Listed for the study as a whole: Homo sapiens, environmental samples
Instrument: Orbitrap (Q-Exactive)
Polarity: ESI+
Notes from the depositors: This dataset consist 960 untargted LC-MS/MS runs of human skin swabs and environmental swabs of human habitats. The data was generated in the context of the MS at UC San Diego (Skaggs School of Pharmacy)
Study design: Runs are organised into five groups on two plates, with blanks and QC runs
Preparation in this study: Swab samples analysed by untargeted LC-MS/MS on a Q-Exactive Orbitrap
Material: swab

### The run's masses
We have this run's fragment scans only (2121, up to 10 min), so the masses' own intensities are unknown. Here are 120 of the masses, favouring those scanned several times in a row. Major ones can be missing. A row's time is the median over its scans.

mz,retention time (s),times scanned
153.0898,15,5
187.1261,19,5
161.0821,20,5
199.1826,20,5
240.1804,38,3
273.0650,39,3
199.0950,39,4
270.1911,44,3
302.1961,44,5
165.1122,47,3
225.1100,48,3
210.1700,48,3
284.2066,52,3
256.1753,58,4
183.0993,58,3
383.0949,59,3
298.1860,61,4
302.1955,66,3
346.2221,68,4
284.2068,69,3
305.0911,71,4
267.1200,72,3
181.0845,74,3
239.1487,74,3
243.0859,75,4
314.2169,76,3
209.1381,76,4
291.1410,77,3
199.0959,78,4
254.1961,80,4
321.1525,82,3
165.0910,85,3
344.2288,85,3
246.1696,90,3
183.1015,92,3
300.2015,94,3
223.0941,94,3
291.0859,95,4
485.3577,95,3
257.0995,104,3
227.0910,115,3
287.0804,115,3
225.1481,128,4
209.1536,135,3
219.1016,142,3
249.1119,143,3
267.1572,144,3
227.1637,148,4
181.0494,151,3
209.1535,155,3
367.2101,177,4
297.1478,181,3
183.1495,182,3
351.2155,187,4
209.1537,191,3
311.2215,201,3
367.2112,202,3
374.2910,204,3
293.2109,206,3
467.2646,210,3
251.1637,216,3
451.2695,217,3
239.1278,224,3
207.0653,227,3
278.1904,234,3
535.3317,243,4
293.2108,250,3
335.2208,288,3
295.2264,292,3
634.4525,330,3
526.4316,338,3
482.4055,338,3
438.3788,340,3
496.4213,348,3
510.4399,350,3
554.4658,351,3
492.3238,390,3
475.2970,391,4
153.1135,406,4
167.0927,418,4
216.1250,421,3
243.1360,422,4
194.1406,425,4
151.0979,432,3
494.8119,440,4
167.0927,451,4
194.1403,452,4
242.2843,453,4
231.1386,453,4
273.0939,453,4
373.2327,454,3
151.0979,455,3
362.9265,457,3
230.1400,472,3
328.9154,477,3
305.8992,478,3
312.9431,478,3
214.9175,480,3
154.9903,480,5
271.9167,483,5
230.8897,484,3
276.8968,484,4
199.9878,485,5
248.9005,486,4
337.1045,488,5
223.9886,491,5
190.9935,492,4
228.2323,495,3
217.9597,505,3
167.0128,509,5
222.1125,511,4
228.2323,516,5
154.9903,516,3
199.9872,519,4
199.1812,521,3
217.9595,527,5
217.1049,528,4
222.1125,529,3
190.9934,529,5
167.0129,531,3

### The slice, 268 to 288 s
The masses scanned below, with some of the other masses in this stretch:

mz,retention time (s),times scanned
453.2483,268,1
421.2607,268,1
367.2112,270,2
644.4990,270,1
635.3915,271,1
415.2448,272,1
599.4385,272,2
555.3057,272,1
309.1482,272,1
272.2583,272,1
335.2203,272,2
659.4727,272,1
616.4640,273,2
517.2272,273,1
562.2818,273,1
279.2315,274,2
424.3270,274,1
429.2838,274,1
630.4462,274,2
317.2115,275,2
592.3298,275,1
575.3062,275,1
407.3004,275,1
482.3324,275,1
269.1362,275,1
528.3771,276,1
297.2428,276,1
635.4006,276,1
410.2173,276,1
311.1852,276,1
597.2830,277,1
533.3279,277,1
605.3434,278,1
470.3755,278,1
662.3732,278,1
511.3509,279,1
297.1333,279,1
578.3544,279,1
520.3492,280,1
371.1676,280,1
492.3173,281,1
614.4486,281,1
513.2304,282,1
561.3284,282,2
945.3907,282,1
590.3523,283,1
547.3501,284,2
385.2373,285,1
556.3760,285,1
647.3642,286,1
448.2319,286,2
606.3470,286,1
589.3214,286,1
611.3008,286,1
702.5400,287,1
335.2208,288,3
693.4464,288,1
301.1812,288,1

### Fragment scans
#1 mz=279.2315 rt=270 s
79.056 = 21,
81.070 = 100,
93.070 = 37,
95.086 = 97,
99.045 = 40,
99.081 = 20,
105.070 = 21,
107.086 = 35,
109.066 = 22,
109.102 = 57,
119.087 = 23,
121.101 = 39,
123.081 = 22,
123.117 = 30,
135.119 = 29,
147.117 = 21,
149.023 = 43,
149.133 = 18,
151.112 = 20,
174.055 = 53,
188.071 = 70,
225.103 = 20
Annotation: Fragments with one fitting formula: 151.112 C10H15O+, 149.133 C11H17+, 147.117 C11H15+, 123.117 C9H15+, 123.081 C8H11O+, 121.101 C9H13+, 109.102 C8H13+, 107.086 C8H11+, 105.070 C8H9+, 99.081 C6H11O+, 99.045 C5H7O2+, 95.086 C7H11+, 93.070 C7H9+, 81.070 C6H9+.

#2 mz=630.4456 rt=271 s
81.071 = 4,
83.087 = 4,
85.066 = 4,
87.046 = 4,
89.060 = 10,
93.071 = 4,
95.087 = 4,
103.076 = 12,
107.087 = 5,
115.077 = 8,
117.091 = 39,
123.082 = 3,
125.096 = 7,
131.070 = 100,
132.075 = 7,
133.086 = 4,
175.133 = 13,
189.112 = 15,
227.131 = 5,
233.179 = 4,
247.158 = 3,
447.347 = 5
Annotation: Best ion formula, uncertain: C36H60N3O6+. This spectrum alone may not be enough to confirm it. (p = 0.67).
Assigned peaks: 103.076 C5H11O2+; 117.091 C6H13O2+; 125.096 C8H13O+; 131.070 C6H11O3+; 175.133 C9H19O3+; 189.112 C9H17O4+; 447.347 C28H47O4+

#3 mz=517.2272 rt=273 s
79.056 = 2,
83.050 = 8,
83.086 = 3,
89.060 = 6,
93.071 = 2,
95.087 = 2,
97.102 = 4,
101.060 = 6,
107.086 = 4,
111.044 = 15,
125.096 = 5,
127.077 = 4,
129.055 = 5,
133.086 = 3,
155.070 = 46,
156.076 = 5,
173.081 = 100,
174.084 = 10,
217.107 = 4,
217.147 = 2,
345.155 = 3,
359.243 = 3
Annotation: C24H37O12+; most likely C24H36O12 as [M+H]+. No structure assigned. (p = 0.79).
Chance of each structure for C24H36O12 [M+H]+: O=C1CCCCC(=O)OCCOC(=O)CCCCC(=O)OCCOC(=O)CCCCC(=O)OCCO1 (in silico) 20%; other 80%
Assigned peaks: 83.050 C5H7O+; 89.060 C4H9O2+; 97.102 C7H13+; 101.060 C5H9O2+; 111.044 C6H7O2+; 125.096 C8H13O+; 129.055 C6H9O3+; 155.070 C8H11O3+; 173.081 C8H13O4+; 217.107 C10H17O5+

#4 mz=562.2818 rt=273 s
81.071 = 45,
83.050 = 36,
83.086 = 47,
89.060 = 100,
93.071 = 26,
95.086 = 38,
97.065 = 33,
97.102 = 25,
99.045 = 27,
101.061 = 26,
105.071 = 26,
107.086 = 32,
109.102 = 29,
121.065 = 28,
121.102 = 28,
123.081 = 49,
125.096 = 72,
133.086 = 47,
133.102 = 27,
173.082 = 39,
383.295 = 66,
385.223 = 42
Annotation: Fragments with one fitting formula: 125.096 C8H13O+, 123.081 C8H11O+, 121.102 C9H13+, 121.065 C8H9O+, 109.102 C8H13+, 107.086 C8H11+, 105.071 C8H9+, 99.045 C5H7O2+, 97.102 C7H13+, 97.065 C6H9O+, 95.086 C7H11+, 93.071 C7H9+, 89.060 C4H9O2+, 83.086 C6H11+, 83.050 C5H7O+, 81.071 C6H9+. Ranked ion formulas (unconfirmed): C30H44NO7S+ 0.19.

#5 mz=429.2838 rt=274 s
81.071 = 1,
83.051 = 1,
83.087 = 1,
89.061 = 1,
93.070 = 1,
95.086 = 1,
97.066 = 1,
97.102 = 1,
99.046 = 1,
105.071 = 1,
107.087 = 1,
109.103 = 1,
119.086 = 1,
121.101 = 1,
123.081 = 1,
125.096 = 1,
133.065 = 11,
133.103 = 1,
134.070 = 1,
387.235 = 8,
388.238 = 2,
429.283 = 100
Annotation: Best ion formula, uncertain: C21H42NaO7+. This ion alone may not settle the call. (p = 0.65).
Assigned peaks: 81.071 C6H9+; 93.070 C7H9+; 95.086 C7H11+; 97.102 C7H13+; 119.086 C9H11+; 121.101 C9H13+; 123.081 C8H11O+; 125.096 C8H13O+; 133.065 C9H9O+; 387.235 C18H36NaO7+ (loss of C3H6); 429.283 C21H42NaO7+ (precursor)

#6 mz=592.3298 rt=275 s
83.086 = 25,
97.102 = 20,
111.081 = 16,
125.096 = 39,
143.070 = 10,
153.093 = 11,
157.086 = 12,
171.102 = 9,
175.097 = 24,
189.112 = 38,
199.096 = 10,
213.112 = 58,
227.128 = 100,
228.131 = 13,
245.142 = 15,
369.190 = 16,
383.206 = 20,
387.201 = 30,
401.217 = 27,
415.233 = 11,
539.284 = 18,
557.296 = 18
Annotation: Best ion formula, uncertain: C28H50NO12+.
Assigned peaks: 83.086 C6H11+; 97.102 C7H13+; 111.081 C7H11O+; 125.096 C8H13O+; 143.070 C7H11O3+; 157.086 C8H13O3+; 171.102 C9H15O3+; 175.097 C8H15O4+; 189.112 C9H17O4+; 199.096 C10H15O4+; 213.112 C11H17O4+; 227.128 C12H19O4+; 245.142 C15H19NO2+•; 369.190 C19H29O7+; 383.206 C20H31O7+; 387.201 C19H31O8+; 401.217 C20H33O8+; 415.233 C21H35O8+; 539.284 C28H43O10+ (loss of 2 H2O + NH3); 557.296 C28H45O11+ (loss of H2O + NH3)

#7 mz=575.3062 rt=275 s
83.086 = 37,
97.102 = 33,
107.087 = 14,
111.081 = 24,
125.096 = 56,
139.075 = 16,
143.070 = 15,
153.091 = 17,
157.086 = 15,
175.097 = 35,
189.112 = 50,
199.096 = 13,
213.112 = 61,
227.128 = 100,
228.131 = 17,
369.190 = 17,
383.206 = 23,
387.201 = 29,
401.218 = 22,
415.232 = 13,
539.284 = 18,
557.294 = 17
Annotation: Best ion formula, uncertain: C28H47O12+.
Assigned peaks: 83.086 C6H11+; 97.102 C7H13+; 111.081 C7H11O+; 125.096 C8H13O+; 139.075 C8H11O2+; 143.070 C7H11O3+; 153.091 C9H13O2+; 157.086 C8H13O3+; 175.097 C8H15O4+; 189.112 C9H17O4+; 199.096 C10H15O4+; 213.112 C11H17O4+; 227.128 C12H19O4+; 369.190 C19H29O7+; 383.206 C20H31O7+; 387.201 C19H31O8+; 401.218 C20H33O8+; 415.232 C21H35O8+; 539.284 C28H43O10+ (loss of 2 H2O); 557.294 C28H45O11+ (loss of H2O)

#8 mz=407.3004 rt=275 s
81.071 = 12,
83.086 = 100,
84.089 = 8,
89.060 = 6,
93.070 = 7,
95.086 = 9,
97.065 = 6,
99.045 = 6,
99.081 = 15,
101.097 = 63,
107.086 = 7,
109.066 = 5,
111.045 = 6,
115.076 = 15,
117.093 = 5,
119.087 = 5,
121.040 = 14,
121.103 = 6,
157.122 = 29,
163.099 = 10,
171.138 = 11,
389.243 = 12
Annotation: Best ion formula, uncertain: C21H43O7+. This ion alone may not settle the call. (p = 0.59).
Assigned peaks: 81.071 C6H9+; 83.086 C6H11+; 89.060 C4H9O2+; 93.070 C7H9+; 95.086 C7H11+; 97.065 C6H9O+; 99.045 C5H7O2+; 99.081 C6H11O+; 101.097 C6H13O+; 107.086 C8H11+; 111.045 C6H7O2+; 115.076 C6H11O2+; 157.122 C9H17O2+; 171.138 C10H19O2+

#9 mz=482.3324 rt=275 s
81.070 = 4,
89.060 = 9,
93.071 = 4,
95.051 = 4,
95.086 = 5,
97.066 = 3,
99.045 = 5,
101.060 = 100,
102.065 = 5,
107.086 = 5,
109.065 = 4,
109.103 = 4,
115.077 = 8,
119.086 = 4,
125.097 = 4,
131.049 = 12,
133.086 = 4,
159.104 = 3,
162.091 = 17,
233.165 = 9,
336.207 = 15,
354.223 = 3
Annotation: Fragments with one fitting formula: 107.086 C8H11+, 101.060 C5H9O2+, 89.060 C4H9O2+.

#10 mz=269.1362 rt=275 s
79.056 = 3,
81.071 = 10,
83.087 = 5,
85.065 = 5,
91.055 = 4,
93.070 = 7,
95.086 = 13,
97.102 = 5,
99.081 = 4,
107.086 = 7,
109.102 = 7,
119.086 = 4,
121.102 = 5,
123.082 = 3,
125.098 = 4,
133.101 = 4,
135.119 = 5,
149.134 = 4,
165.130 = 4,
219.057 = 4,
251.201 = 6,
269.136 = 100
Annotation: Best ion formula, uncertain: C12H22NaO5+.

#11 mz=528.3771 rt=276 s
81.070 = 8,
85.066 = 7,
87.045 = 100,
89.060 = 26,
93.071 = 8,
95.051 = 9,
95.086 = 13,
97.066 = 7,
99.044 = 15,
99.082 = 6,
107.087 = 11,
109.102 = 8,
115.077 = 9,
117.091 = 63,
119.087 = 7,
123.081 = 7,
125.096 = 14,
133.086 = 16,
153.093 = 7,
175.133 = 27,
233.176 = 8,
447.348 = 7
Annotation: Fragments with one fitting formula: 125.096 C8H13O+, 123.081 C8H11O+, 117.091 C6H13O2+, 109.102 C8H13+, 99.044 C5H7O2+, 95.086 C7H11+, 89.060 C4H9O2+, 87.045 C4H7O2+, 81.070 C6H9+.

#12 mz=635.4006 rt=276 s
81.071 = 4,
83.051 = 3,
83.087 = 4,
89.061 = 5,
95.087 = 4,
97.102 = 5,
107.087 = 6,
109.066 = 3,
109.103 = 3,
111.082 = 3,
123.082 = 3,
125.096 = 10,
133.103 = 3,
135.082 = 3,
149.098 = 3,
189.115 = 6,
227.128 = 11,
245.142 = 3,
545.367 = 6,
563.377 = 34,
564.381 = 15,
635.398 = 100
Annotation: Fragments with one fitting formula: 125.096 C8H13O+, 97.102 C7H13+.

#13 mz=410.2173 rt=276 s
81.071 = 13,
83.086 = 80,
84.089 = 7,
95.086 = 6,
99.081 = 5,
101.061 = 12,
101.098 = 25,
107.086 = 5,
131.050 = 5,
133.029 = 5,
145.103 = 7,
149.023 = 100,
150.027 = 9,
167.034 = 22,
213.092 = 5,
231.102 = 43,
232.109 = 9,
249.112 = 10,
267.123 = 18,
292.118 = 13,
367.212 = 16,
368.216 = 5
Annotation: Likely metal adduct ion. (p = 0.52)

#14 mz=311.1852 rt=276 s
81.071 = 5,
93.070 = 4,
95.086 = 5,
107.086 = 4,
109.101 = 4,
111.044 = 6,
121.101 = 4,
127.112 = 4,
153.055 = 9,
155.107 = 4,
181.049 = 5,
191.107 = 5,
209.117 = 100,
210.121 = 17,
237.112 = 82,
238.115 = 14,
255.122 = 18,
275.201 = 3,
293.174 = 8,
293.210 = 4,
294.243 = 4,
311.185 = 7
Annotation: C17H27O5+; most likely C17H26O5 as [M+H]+. No structure assigned. (p = 0.89).
Assigned peaks: 81.071 C6H9+; 95.086 C7H11+; 109.101 C8H13+; 111.044 C6H7O2+; 127.112 C8H15O+; 153.055 C8H9O3+; 155.107 C9H15O2+; 181.049 C9H9O4+; 191.107 C12H15O2+; 209.117 C12H17O3+; 237.112 C13H17O4+ (loss of C4H10O); 255.122 C13H19O5+ (loss of C4H8); 293.174 C17H25O4+ (loss of H2O); 311.185 C17H27O5+ (precursor)

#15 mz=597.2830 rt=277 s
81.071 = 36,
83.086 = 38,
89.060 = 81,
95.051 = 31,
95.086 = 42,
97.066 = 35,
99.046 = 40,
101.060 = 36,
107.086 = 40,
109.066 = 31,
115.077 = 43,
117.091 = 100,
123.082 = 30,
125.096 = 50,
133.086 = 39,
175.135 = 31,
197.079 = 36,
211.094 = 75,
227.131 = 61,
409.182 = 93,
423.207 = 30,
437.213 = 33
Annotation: Fragments with one fitting formula: 125.096 C8H13O+, 117.091 C6H13O2+, 107.086 C8H11+, 101.060 C5H9O2+, 95.086 C7H11+, 89.060 C4H9O2+, 83.086 C6H11+, 81.071 C6H9+.

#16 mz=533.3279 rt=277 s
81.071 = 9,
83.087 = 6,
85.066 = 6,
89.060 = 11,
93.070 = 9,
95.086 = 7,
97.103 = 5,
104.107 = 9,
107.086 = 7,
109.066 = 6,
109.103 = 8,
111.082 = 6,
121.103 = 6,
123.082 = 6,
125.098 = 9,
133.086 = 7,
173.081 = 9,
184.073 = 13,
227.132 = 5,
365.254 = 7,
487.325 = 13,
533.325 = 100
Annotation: Neutral losses: CH2O2 to 487.325. Fragments with one fitting formula: 107.086 C8H11+, 104.107 C5H14NO+, 95.086 C7H11+, 93.070 C7H9+, 89.060 C4H9O2+.

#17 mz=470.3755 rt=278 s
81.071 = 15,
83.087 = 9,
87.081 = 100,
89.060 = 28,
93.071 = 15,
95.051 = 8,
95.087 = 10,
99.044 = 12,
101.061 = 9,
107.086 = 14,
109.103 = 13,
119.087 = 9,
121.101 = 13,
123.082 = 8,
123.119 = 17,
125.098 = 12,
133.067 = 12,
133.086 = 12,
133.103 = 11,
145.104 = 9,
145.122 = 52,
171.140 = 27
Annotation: Fragments with one fitting formula: 121.101 C9H13+, 107.086 C8H11+, 99.044 C5H7O2+, 89.060 C4H9O2+, 87.081 C5H11O+, 81.071 C6H9+.

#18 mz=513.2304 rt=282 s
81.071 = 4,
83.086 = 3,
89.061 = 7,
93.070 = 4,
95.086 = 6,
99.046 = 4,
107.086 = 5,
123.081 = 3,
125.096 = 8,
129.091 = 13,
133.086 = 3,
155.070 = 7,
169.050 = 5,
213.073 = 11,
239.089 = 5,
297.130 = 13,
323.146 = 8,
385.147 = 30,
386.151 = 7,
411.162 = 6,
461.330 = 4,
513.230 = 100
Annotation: Fragments with one fitting formula: 155.070 C8H11O3+, 129.091 C7H13O2+, 125.096 C8H13O+, 123.081 C8H11O+, 107.086 C8H11+, 95.086 C7H11+, 93.070 C7H9+, 83.086 C6H11+, 81.071 C6H9+. Ranked ion formulas (unconfirmed): C23H38NaO11+ 0.37.

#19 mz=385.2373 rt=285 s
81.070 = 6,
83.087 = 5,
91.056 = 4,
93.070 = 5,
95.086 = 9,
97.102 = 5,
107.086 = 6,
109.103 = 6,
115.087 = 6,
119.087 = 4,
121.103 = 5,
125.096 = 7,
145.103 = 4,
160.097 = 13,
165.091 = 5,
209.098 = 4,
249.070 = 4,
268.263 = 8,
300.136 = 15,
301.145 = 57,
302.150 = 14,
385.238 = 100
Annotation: Best ion formula, uncertain: C24H33O4+. This ion alone may not settle the call. (p = 0.68).
Assigned peaks: 81.070 C6H9+; 93.070 C7H9+; 95.086 C7H11+; 97.102 C7H13+; 107.086 C8H11+; 125.096 C8H13O+; 165.091 C10H13O2+; 300.136 C18H20O4+•; 301.145 C18H21O4+ (loss of C6H12); 385.238 C24H33O4+ (precursor)

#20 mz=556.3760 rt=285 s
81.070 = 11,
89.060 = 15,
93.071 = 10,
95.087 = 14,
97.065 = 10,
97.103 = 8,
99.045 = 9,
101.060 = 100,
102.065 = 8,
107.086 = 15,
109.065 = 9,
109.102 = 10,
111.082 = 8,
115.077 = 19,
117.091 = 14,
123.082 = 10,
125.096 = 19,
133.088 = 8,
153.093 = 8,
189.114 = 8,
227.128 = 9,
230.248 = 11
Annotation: Fragments with one fitting formula: 125.096 C8H13O+, 117.091 C6H13O2+, 109.102 C8H13+, 109.065 C7H9O+, 107.086 C8H11+, 101.060 C5H9O2+, 99.045 C5H7O2+, 97.065 C6H9O+, 89.060 C4H9O2+, 81.070 C6H9+.

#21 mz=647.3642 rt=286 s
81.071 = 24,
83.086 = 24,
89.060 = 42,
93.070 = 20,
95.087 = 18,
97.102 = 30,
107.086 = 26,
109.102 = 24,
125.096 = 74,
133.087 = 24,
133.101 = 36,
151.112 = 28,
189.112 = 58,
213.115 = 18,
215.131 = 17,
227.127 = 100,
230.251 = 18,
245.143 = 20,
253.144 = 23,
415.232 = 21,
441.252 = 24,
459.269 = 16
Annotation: Best ion formula, uncertain: C32H55O13+. (p = 0.59).
Assigned peaks: 81.071 C6H9+; 83.086 C6H11+; 89.060 C4H9O2+; 93.070 C7H9+; 97.102 C7H13+; 107.086 C8H11+; 109.102 C8H13+; 125.096 C8H13O+; 151.112 C10H15O+; 189.112 C9H17O4+; 227.127 C12H19O4+; 253.144 C14H21O4+; 415.232 C21H35O8+

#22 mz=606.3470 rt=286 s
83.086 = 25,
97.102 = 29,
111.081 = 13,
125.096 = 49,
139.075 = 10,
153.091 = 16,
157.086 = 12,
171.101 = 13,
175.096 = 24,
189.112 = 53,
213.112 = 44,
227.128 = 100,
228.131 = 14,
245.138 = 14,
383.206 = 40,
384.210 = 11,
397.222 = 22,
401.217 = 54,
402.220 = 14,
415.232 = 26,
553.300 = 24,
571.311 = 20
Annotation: Best ion formula, uncertain: C29H52NO12+.
Assigned peaks: 83.086 C6H11+; 97.102 C7H13+; 111.081 C7H11O+; 125.096 C8H13O+; 139.075 C8H11O2+; 153.091 C9H13O2+; 157.086 C8H13O3+; 171.101 C9H15O3+; 175.096 C8H15O4+; 189.112 C9H17O4+; 213.112 C11H17O4+; 227.128 C12H19O4+; 245.138 C12H21O5+; 383.206 C20H31O7+; 397.222 C21H33O7+; 401.217 C20H33O8+; 415.232 C21H35O8+; 553.300 C29H45O10+ (loss of 2 H2O + NH3); 571.311 C29H47O11+ (loss of H2O + NH3)

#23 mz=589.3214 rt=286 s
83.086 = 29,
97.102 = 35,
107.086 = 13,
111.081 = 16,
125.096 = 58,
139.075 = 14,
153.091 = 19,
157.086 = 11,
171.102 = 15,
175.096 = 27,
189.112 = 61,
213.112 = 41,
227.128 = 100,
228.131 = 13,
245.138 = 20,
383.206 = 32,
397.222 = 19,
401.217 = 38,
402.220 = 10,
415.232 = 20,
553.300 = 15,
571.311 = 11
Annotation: Best ion formula, uncertain: C29H49O12+.
Assigned peaks: 83.086 C6H11+; 97.102 C7H13+; 107.086 C8H11+; 111.081 C7H11O+; 125.096 C8H13O+; 139.075 C8H11O2+; 153.091 C9H13O2+; 157.086 C8H13O3+; 171.102 C9H15O3+; 175.096 C8H15O4+; 189.112 C9H17O4+; 213.112 C11H17O4+; 227.128 C12H19O4+; 245.138 C12H21O5+; 383.206 C20H31O7+; 397.222 C21H33O7+; 401.217 C20H33O8+; 415.232 C21H35O8+; 553.300 C29H45O10+ (loss of 2 H2O); 571.311 C29H47O11+ (loss of H2O)

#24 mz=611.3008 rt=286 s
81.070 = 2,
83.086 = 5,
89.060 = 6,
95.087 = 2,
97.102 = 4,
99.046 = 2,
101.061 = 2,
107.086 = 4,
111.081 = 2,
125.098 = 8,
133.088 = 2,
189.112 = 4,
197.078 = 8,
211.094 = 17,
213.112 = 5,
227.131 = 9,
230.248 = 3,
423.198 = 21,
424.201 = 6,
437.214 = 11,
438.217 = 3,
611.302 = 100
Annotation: Best ion formula, uncertain: C29H48NaO12+.
Assigned peaks: 81.070 C6H9+; 83.086 C6H11+; 89.060 C4H9O2+; 97.102 C7H13+; 107.086 C8H11+; 111.081 C7H11O+; 189.112 C9H17O4+; 197.078 C8H14NaO4+; 211.094 C9H16NaO4+; 213.112 C11H17O4+; 423.198 C20H32NaO8+; 437.214 C21H34NaO8+; 611.302 C29H48NaO12+ (precursor)

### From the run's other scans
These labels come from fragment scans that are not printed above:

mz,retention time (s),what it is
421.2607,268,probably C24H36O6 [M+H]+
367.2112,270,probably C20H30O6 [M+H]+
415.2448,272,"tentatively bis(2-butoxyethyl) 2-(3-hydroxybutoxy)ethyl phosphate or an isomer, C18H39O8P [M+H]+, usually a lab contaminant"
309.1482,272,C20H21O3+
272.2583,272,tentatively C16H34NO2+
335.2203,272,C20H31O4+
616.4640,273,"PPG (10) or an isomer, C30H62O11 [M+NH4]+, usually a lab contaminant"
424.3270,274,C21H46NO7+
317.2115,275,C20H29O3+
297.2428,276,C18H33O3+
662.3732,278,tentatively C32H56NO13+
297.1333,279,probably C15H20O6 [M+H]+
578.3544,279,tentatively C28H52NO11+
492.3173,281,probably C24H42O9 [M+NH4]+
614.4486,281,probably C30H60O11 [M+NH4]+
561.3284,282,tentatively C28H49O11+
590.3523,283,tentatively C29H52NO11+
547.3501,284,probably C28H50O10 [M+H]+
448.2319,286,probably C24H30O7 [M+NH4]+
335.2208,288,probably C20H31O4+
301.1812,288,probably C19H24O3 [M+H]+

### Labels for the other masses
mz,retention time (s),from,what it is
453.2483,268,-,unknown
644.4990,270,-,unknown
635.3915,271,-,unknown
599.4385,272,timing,"probably [M+H]+ of the molecule that gives 616.4640 (PPG (10) or an isomer), usually a lab contaminant"
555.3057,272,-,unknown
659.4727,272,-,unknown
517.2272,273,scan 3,probably C24H36O12 [M+H]+
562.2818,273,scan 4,unknown
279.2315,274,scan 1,unknown
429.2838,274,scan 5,tentatively C21H42NaO7+
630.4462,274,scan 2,tentatively C36H60N3O6+
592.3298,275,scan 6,tentatively C28H50NO12+
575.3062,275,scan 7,tentatively C28H47O12+
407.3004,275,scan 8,tentatively C21H43O7+
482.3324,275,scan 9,unknown
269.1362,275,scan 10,tentatively C12H22NaO5+
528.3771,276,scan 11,unknown
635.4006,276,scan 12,unknown
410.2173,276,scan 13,probably a metal adduct ion
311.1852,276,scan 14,probably C17H26O5 [M+H]+
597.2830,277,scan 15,unknown
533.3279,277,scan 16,unknown
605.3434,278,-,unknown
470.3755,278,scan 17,unknown
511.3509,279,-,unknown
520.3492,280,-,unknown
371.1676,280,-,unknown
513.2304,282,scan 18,unknown
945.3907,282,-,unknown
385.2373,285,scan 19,tentatively C24H33O4+
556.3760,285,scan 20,unknown
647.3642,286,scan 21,tentatively C32H55O13+
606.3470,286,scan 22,tentatively C29H52NO12+
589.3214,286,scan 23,tentatively C29H49O12+
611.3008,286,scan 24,tentatively C29H48NaO12+
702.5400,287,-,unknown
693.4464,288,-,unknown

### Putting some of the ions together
- At 273 s, 2 masses probably come from one molecule, PPG (10) or an isomer (C30H62O11), usually a lab contaminant: 616.4640 [M+NH4]+ and 599.4385 [M+H]+.